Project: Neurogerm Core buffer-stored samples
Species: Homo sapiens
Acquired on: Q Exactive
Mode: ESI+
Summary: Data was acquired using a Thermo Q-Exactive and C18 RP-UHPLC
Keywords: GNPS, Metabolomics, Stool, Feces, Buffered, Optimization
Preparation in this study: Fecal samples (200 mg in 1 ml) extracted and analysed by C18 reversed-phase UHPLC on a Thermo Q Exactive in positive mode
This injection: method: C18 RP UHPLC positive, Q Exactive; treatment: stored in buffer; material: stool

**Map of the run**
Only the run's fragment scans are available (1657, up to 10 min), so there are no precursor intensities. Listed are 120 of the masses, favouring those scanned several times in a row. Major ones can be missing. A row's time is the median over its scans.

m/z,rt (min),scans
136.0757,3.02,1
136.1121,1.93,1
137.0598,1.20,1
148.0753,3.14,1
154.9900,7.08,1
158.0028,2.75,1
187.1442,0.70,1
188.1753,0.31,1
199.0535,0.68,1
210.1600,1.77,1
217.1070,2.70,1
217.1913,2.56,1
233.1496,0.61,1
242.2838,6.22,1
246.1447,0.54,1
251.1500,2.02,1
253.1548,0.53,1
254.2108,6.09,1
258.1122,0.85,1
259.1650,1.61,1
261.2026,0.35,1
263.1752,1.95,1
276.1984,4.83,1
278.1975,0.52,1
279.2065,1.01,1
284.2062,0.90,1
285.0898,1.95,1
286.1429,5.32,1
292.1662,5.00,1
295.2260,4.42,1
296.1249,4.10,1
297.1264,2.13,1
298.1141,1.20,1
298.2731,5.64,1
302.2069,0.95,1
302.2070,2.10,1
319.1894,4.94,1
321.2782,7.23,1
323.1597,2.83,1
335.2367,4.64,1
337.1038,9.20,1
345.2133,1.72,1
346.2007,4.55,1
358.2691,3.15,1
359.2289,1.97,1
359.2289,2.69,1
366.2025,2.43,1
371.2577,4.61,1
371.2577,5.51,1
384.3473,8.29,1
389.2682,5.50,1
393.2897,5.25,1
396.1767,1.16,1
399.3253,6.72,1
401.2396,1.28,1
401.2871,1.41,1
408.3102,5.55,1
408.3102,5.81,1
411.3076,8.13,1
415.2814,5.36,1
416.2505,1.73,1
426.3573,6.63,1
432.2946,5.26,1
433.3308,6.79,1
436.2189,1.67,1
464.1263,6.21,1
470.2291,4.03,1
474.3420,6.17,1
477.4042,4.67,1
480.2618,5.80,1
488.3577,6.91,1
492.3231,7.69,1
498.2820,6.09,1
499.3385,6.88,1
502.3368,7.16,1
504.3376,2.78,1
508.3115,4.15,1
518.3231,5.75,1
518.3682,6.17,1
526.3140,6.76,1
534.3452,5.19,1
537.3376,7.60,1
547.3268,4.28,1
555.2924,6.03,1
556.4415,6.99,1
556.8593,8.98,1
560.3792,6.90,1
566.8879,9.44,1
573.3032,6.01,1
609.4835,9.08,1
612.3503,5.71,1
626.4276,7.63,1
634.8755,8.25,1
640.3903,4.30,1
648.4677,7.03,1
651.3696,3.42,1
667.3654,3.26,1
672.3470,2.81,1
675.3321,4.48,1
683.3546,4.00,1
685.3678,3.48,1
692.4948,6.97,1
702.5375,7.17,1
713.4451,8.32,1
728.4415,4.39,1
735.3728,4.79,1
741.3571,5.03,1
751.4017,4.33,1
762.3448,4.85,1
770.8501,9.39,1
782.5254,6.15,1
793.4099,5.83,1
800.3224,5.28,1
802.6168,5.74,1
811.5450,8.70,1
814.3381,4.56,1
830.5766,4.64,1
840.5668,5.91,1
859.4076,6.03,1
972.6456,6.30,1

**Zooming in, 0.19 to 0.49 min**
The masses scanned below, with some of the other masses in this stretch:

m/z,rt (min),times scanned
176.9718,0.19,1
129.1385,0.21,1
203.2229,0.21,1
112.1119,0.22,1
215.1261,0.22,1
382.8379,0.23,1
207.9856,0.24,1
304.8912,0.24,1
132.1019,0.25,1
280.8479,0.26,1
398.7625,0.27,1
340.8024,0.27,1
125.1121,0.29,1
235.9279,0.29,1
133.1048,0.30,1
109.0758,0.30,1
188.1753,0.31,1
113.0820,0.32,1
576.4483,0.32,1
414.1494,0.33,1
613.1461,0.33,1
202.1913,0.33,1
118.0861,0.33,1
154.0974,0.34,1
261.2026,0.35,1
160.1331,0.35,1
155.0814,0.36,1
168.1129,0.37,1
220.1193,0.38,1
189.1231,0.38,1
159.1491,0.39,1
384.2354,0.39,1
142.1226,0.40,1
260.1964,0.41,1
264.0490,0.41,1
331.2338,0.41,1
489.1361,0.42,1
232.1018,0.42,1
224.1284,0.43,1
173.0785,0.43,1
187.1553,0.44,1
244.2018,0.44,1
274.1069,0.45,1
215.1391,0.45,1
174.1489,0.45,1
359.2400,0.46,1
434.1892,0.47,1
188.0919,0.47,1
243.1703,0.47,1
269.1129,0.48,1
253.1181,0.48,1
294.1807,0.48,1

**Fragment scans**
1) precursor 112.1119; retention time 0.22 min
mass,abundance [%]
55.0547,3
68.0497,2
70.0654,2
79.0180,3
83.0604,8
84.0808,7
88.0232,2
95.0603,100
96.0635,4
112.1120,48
Ion formula C7H14N+; adduct and structure open. May be an in-source fragment. Some main peaks are unassigned, so the spectrum may be mixed.

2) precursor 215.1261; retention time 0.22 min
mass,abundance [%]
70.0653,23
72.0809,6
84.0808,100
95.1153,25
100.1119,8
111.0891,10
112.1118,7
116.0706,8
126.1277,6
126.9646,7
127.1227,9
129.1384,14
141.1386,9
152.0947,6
Low-mass fragments fit 141.1386 C8H17N2+, 112.1118 C7H14N+, 84.0808 C5H10N+, 72.0809 C4H10N+, 70.0653 C4H8N+. Possible markers: 84.0808 (lysine or pipecolate immonium), 70.0653 (proline immonium).

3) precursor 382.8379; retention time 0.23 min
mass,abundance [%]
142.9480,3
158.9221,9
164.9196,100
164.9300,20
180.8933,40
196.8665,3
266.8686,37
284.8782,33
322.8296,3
Likely inorganic or metal-containing ion. Confidence 0.65.

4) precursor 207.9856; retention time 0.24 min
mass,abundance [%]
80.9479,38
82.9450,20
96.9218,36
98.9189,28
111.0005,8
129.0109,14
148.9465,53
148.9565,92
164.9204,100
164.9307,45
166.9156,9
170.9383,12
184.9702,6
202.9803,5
Likely inorganic or metal-containing ion. Confidence 0.80.

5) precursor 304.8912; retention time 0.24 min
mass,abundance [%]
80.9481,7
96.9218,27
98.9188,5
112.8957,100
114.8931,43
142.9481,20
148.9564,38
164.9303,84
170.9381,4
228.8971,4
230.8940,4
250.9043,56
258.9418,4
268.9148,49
Likely inorganic or metal-containing ion. Confidence 0.65.

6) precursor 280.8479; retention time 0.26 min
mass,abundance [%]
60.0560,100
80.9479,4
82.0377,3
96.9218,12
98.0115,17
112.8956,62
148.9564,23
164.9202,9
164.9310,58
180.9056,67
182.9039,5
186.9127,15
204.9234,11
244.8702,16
Likely inorganic or metal-containing ion. Confidence 0.80.

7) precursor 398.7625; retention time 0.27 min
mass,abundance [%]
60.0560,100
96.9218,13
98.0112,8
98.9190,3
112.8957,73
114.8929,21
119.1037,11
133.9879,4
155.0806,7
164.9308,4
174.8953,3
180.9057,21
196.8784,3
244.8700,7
Likely inorganic or metal-containing ion. Confidence 0.65.

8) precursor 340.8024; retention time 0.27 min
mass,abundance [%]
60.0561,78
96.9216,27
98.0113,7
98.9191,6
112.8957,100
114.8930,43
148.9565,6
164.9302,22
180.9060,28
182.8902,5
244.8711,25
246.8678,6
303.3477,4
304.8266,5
Likely inorganic or metal-containing ion. Confidence 0.80.

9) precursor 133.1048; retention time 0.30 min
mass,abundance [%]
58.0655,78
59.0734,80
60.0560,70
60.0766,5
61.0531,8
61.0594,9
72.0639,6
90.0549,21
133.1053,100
Best ion formula, uncertain: C6H14NO2+. What was isolated is the M+1 isotope of that ion. Confidence 0.61.

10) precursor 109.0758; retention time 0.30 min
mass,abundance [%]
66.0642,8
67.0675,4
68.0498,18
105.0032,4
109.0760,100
Ion formula C6H9N2+; adduct and structure open. Confidence 1.00.
Annotated peaks: 109.0760: C6H9N2+ precursor; 68.0498: C4H6N+

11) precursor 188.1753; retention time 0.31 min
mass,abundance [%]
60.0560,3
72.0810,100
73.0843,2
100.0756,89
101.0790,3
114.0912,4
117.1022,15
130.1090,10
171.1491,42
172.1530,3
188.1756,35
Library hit: N1-Acetylspermidine; C9H21N3O; [M+H]+; CC(=O)NCCCNCCCCN.
Annotated peaks: 188.1756: C9H22N3O+ precursor; 171.1491: C9H19N2O+; 117.1022: C5H13N2O+; 114.0912: C6H12NO+; 100.0756: C5H10NO+; 72.0810: C4H10N+

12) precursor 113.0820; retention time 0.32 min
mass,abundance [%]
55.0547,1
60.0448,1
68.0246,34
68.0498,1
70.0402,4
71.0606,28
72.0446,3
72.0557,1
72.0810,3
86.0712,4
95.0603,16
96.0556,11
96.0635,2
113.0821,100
C4H9N4+; most likely C4H8N4 as [M+H]+. No structure assigned. Confidence 0.96.
Annotated peaks: 113.0821: C4H9N4+ precursor; 96.0556: C4H6N3+; 86.0712: C3H8N3+; 71.0606: C3H7N2+

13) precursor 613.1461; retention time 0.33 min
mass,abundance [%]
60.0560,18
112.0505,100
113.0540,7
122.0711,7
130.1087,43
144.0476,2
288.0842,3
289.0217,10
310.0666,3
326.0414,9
Low-mass fragments fit 122.0711 C6H8N3+, 112.0505 C4H6N3O+.

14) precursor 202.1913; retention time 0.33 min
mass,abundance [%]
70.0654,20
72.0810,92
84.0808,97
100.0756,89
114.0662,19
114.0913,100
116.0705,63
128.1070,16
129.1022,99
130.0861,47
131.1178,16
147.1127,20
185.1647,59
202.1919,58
C10H24N3O+; most likely C10H23N3O as [M+H]+. No structure assigned. Confidence 0.94.
Structure candidates for C10H23N3O [M+H]+, most likely first: N-[4-(4-aminobutylamino)butyl]acetamide, CC(=O)NCCCCNCCCCN 19%; N-[3-(4-aminobutylamino)propyl]propanamide, CCC(=O)NCCCNCCCCN (in silico) 9%; something else 72%
Annotated peaks: 202.1919: C10H24N3O+ precursor; 185.1647: C10H21N2O+; 131.1178: C6H15N2O+; 129.1022: C6H13N2O+; 128.1070: C7H14NO+; 114.0913: C6H12NO+; 100.0756: C5H10NO+; 84.0808: C5H10N+; 72.0810: C4H10N+; 70.0654: C4H8N+

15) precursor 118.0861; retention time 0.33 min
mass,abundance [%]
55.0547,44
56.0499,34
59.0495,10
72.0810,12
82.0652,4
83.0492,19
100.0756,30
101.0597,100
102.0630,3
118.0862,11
Ion formula C5H12NO2+; adduct and structure open. Confidence 1.00.
Annotated peaks: 118.0862: C5H12NO2+ precursor; 101.0597: C5H9O2+; 100.0756: C5H10NO+; 83.0492: C5H7O+; 82.0652: C5H8N+; 72.0810: C4H10N+; 59.0495: C3H7O+; 56.0499: C3H6N+; 55.0547: C4H7+

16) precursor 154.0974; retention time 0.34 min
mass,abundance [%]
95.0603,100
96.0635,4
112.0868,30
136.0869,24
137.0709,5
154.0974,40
[M+H]+ of C7H11N3O; a weak lead is N-Acetylhistamine, CC(=O)NCCc1c[nH]cn1 or something close to it. Confidence 0.56.
Structure candidates for C7H11N3O [M+H]+, most likely first: N-Acetylhistamine, CC(=O)NCCc1c[nH]cn1 44%; something else 56%
Annotated peaks: 154.0974: C7H12N3O+ precursor; 137.0709: C7H9N2O+; 136.0869: C7H10N3+; 112.0868: C5H10N3+; 95.0603: C5H7N2+

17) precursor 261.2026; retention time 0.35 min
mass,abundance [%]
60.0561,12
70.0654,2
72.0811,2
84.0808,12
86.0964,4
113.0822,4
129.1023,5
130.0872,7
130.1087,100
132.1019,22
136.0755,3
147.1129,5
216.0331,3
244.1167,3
Unassigned.

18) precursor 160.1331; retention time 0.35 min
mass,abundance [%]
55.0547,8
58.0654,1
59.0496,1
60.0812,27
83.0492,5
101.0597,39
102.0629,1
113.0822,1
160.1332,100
Ion formula C8H18NO2+; adduct and structure open. Confidence 1.00.
Annotated peaks: 160.1332: C8H18NO2+ precursor; 101.0597: C5H9O2+; 83.0492: C5H7O+; 60.0812: C3H10N+; 55.0547: C4H7+

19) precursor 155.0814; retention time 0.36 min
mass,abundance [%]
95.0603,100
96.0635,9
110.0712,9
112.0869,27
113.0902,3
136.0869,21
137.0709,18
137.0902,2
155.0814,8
C7H11N2O2+; most likely C7H10N2O2 as [M+H]+. No structure assigned. Confidence 0.97.
Annotated peaks: 155.0814: C7H11N2O2+ precursor; 137.0709: C7H9N2O+; 95.0603: C5H7N2+

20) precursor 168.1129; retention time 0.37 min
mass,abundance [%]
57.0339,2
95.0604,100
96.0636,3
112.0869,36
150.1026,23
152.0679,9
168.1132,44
C8H14N3O+; most likely C8H13N3O as [M+H]+. No structure assigned. Confidence 0.99.
Structure candidates for C8H13N3O [M+H]+, most likely first: N-[2-(1H-imidazol-5-yl)ethyl]propanamide, CCC(=O)NCCc1cnc[nH]1 (in silico) 17%; something else 83%
Annotated peaks: 168.1132: C8H14N3O+ precursor; 150.1026: C8H12N3+; 112.0869: C5H10N3+; 95.0604: C5H7N2+

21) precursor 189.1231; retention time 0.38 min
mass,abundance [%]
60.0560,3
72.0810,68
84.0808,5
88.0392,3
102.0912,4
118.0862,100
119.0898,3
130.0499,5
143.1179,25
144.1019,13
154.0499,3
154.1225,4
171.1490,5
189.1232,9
Level 3: related to the [M+H]+ ion of Gly-Val, CC(C)C(NC(=O)CN)C(=O)O, with +CH2 (+14.0157 Da). Likely C8H16N2O3, observed as [M+H]+. Probably one more CH2 (methylated form or homolog); the site is not known. The formula is firmer than the structure.
Annotated peaks: 189.1232: C8H17N2O3+ precursor; 144.1019: C7H14NO2+; 143.1179: C7H15N2O+; 118.0862: C5H12NO2+; 84.0808: C5H10N+; 72.0810: C4H10N+

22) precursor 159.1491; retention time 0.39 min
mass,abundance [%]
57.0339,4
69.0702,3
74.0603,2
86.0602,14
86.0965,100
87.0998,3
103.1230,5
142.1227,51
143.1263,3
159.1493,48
Level 2: C3:0 Cadaverine | C8H18N2O | [M+H]+ | CCC(=O)NCCCCCN.
Annotated peaks: 159.1493: C8H19N2O+ precursor; 142.1227: C8H16NO+; 103.1230: C5H15N2+; 86.0965: C5H12N+; 86.0602: C4H8NO+; 74.0603: C3H8NO+; 69.0702: C5H9+; 57.0339: C3H5O+

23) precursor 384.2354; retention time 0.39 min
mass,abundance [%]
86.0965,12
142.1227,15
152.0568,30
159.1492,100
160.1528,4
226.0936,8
Low-mass fragments fit 159.1492 C8H19N2O+, 142.1227 C8H16NO+, 86.0965 C5H12N+.

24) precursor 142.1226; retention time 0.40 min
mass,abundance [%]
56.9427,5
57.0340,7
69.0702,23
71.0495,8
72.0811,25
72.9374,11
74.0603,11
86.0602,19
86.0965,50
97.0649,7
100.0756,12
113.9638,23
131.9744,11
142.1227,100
Comes out with scan 22, and the two masses fit one molecule, C8H18N2O, as [M+H]+ there and [M+H-NH3]+ here. The ion is then C8H16NO+.
Annotated peaks: 142.1227: C8H16NO+ precursor; 100.0756: C5H10NO+; 97.0649: C6H9O+; 86.0965: C5H12N+; 86.0602: C4H8NO+; 74.0603: C3H8NO+; 72.0811: C4H10N+; 71.0495: C4H7O+; 69.0702: C5H9+; 57.0340: C3H5O+

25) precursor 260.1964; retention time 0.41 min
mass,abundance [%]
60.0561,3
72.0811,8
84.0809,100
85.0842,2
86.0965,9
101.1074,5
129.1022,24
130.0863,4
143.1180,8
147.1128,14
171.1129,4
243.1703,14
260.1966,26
[M+H]+, C12H25N3O3, CC(C)CC(NC(=O)C(N)CCCCN)C(=O)O, H-Lys-Leu-OH [level 2] The isomer Lysyl-Isoleucine (CCC(C)C(NC(=O)C(N)CCCCN)C(=O)O) fits about as well.
Annotated peaks: 260.1966: C12H26N3O3+ precursor; 243.1703: C12H23N2O3+; 147.1128: C6H15N2O2+; 130.0863: C6H12NO2+; 129.1022: C6H13N2O+; 101.1074: C5H13N2+; 86.0965: C5H12N+; 84.0809: C5H10N+

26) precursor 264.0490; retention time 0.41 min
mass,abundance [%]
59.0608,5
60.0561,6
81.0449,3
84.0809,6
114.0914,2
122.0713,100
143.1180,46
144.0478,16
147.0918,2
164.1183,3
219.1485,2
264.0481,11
No confident match or formula.

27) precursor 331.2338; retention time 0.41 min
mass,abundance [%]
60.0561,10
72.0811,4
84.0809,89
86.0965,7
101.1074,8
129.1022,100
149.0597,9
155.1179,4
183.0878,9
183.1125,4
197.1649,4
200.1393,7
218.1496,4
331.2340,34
[M+H]+ of C15H30N4O4; a weak lead is Lys-Ala-Leu, CC(C)CC(NC(=O)C(C)NC(=O)C(N)CCCCN)C(=O)O or something close to it. Confidence 0.52.
Annotated peaks: 331.2340: C15H31N4O4+ precursor; 200.1393: C9H18N3O2+; 197.1649: C11H21N2O+; 155.1179: C8H15N2O+; 149.0597: C9H9O2+; 129.1022: C6H13N2O+; 101.1074: C5H13N2+; 86.0965: C5H12N+; 84.0809: C5H10N+; 72.0811: C4H10N+

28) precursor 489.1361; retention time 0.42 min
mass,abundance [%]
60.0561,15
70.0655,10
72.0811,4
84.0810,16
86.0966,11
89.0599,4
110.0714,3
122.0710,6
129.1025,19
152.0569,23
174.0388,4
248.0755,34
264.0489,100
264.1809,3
Low-mass fragments fit 129.1025 C6H13N2O+, 122.0710 C6H8N3+, 86.0966 C5H12N+, 84.0810 C5H10N+, 70.0655 C4H8N+. Possible markers: 84.0810 (lysine or pipecolate immonium).

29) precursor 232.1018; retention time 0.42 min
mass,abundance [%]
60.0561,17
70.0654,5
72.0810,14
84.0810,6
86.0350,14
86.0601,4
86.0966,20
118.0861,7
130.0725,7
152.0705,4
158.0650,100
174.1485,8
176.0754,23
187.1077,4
Low-mass fragments fit 118.0861 C5H12NO2+, 86.0966 C5H12N+, 84.0810 C5H10N+, 72.0810 C4H10N+, 70.0654 C4H8N+. Possible markers: 86.0966 (leucine or isoleucine immonium).

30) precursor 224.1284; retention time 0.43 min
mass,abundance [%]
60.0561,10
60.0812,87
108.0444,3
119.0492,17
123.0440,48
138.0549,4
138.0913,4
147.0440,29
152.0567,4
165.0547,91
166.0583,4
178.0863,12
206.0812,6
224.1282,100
Ion formula C12H18NO3+; adduct and structure open. Confidence 1.00. Likely class: Carboxylic acids and derivatives.
Annotated peaks: 224.1282: C12H18NO3+ precursor; 178.0863: C10H12NO2+; 165.0547: C9H9O3+; 147.0440: C9H7O2+; 138.0913: C8H12NO+; 123.0440: C7H7O2+; 119.0492: C8H7O+; 60.0812: C3H10N+

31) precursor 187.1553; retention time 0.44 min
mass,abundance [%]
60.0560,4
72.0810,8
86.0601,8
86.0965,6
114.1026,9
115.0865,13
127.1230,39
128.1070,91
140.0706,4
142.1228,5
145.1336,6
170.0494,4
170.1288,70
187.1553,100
C8H19N4O+; most likely C8H18N4O as [M+H]+. No structure assigned. Confidence 0.97.
Structure candidates for C8H18N4O [M+H]+, most likely first: C3:0 Agmatine, CCC(=O)NCCCCNC(=N)N 37%; CC(=O)CNCCCCNC(=N)N 12%; CCC(=O)NC(=N)NCCCCN (in silico) 4%; something else 47%
Annotated peaks: 187.1553: C8H19N4O+ precursor; 170.1288: C8H16N3O+; 145.1336: C7H17N2O+; 128.1070: C7H14NO+; 127.1230: C7H15N2+; 115.0865: C5H11N2O+; 114.1026: C5H12N3+; 86.0965: C5H12N+; 86.0601: C4H8NO+; 72.0810: C4H10N+

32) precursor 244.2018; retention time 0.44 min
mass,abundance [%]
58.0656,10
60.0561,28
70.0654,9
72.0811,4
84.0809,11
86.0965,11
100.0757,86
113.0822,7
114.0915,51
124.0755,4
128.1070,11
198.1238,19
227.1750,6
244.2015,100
Ion formula C12H26N3O2+; adduct and structure open. Confidence 1.00.
Annotated peaks: 244.2015: C12H26N3O2+ precursor; 227.1750: C12H23N2O2+; 128.1070: C7H14NO+; 124.0755: C7H10NO+; 114.0915: C6H12NO+; 100.0757: C5H10NO+; 86.0965: C5H12N+; 84.0809: C5H10N+; 72.0811: C4H10N+; 70.0654: C4H8N+; 58.0656: C3H8N+

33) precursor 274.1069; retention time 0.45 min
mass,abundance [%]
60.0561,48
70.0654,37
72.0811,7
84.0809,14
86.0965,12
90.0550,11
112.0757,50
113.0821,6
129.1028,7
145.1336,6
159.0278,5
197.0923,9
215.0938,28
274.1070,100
Low-mass fragments fit 145.1336 C7H17N2O+, 129.1028 C6H13N2O+, 113.0821 C4H9N4+, 112.0757 C6H10NO+, 90.0550 C3H8NO2+, 86.0965 C5H12N+, 84.0809 C5H10N+, 72.0811 C4H10N+, 70.0654 C4H8N+. Possible markers: 86.0965 (leucine or isoleucine immonium), 84.0809 (lysine or pipecolate immonium), 70.0654 (proline immonium).

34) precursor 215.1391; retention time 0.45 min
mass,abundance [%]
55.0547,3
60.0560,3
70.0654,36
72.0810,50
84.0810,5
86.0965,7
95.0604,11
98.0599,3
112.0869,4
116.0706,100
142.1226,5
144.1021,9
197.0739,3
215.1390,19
Level 3: C10H18N2O3 | [M+H]+ | Valylproline or isomer | CC(C)C(N)C(=O)N1CCCC1C(=O)O.
Annotated peaks: 215.1390: C10H19N2O3+ precursor; 116.0706: C5H10NO2+; 86.0965: C5H12N+; 84.0810: C5H10N+; 72.0810: C4H10N+; 70.0654: C4H8N+; 55.0547: C4H7+

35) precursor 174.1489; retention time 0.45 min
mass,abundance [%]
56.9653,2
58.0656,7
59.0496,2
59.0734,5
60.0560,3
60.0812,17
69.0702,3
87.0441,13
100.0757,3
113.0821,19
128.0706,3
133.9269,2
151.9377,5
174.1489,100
Ion formula C9H20NO2+; adduct and structure open. Confidence 0.94.
Annotated peaks: 174.1489: C9H20NO2+ precursor; 100.0757: C5H10NO+; 87.0441: C4H7O2+; 69.0702: C5H9+; 60.0812: C3H10N+; 59.0496: C3H7O+; 58.0656: C3H8N+

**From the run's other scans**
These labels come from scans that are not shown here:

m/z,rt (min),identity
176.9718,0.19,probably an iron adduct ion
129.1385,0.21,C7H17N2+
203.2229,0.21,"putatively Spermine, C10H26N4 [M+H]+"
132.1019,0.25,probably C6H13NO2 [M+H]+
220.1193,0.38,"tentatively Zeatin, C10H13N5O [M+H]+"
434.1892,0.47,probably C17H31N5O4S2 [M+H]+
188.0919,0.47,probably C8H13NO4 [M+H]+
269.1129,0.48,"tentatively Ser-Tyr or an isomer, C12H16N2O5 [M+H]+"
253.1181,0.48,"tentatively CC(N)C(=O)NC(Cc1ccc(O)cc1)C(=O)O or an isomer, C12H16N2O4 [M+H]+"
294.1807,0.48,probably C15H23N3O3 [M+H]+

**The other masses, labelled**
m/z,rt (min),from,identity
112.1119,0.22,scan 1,probably C7H14N+ (the spectrum may be mixed)
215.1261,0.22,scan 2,unknown
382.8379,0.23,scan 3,probably an inorganic or metal-containing ion
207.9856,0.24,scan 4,probably an inorganic or metal-containing ion
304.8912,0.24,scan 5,probably an inorganic or metal-containing ion
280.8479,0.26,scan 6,probably an inorganic or metal-containing ion
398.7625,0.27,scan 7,probably an inorganic or metal-containing ion
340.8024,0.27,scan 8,probably an inorganic or metal-containing ion
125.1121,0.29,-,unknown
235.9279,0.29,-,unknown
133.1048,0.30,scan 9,perhaps an isotope peak of C6H14NO2+
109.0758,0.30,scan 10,C6H9N2+
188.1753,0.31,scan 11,"putatively N1-Acetylspermidine, C9H21N3O [M+H]+"
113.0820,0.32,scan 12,probably C4H8N4 [M+H]+
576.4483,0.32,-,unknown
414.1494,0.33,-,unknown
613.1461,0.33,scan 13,unknown
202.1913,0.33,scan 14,probably C10H23N3O [M+H]+
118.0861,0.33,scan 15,C5H12NO2+
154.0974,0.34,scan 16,"tentatively N-Acetylhistamine or an isomer, C7H11N3O [M+H]+"
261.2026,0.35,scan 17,unknown
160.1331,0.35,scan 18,C8H18NO2+
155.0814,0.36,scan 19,probably C7H10N2O2 [M+H]+
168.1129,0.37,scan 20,probably C8H13N3O [M+H]+
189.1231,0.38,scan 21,probably C8H16N2O3 [M+H]+
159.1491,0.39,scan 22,"putatively C3:0 Cadaverine, C8H18N2O [M+H]+"
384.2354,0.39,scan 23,unknown
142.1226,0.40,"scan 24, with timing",probably [M+H-NH3]+ of the molecule that gives 159.1491 (putatively C3:0 Cadaverine)
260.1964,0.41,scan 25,"putatively H-Lys-Leu-OH or an isomer, C12H25N3O3 [M+H]+"
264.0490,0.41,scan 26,unknown
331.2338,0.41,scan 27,"tentatively Lys-Ala-Leu or an isomer, C15H30N4O4 [M+H]+"
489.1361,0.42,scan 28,unknown
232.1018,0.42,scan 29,unknown
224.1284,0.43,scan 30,C12H18NO3+
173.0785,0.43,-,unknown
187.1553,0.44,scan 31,probably C8H18N4O [M+H]+
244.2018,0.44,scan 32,C12H26N3O2+
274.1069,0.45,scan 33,unknown
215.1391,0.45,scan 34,"tentatively Valylproline or an isomer, C10H18N2O3 [M+H]+"
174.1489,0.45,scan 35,C9H20NO2+
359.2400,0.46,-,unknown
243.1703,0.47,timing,probably [M+H-NH3]+ of the molecule that gives 260.1964 (putatively H-Lys-Leu-OH or an isomer)

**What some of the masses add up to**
- At 0.39 min, 2 masses probably come from one molecule, putatively C3:0 Cadaverine (C8H18N2O): 159.1491 [M+H]+ and 142.1226 [M+H-NH3]+.
- At 0.41 min, 2 masses probably come from one molecule, putatively H-Lys-Leu-OH or an isomer (C12H25N3O3): 260.1964 [M+H]+ and 243.1703 [M+H-NH3]+.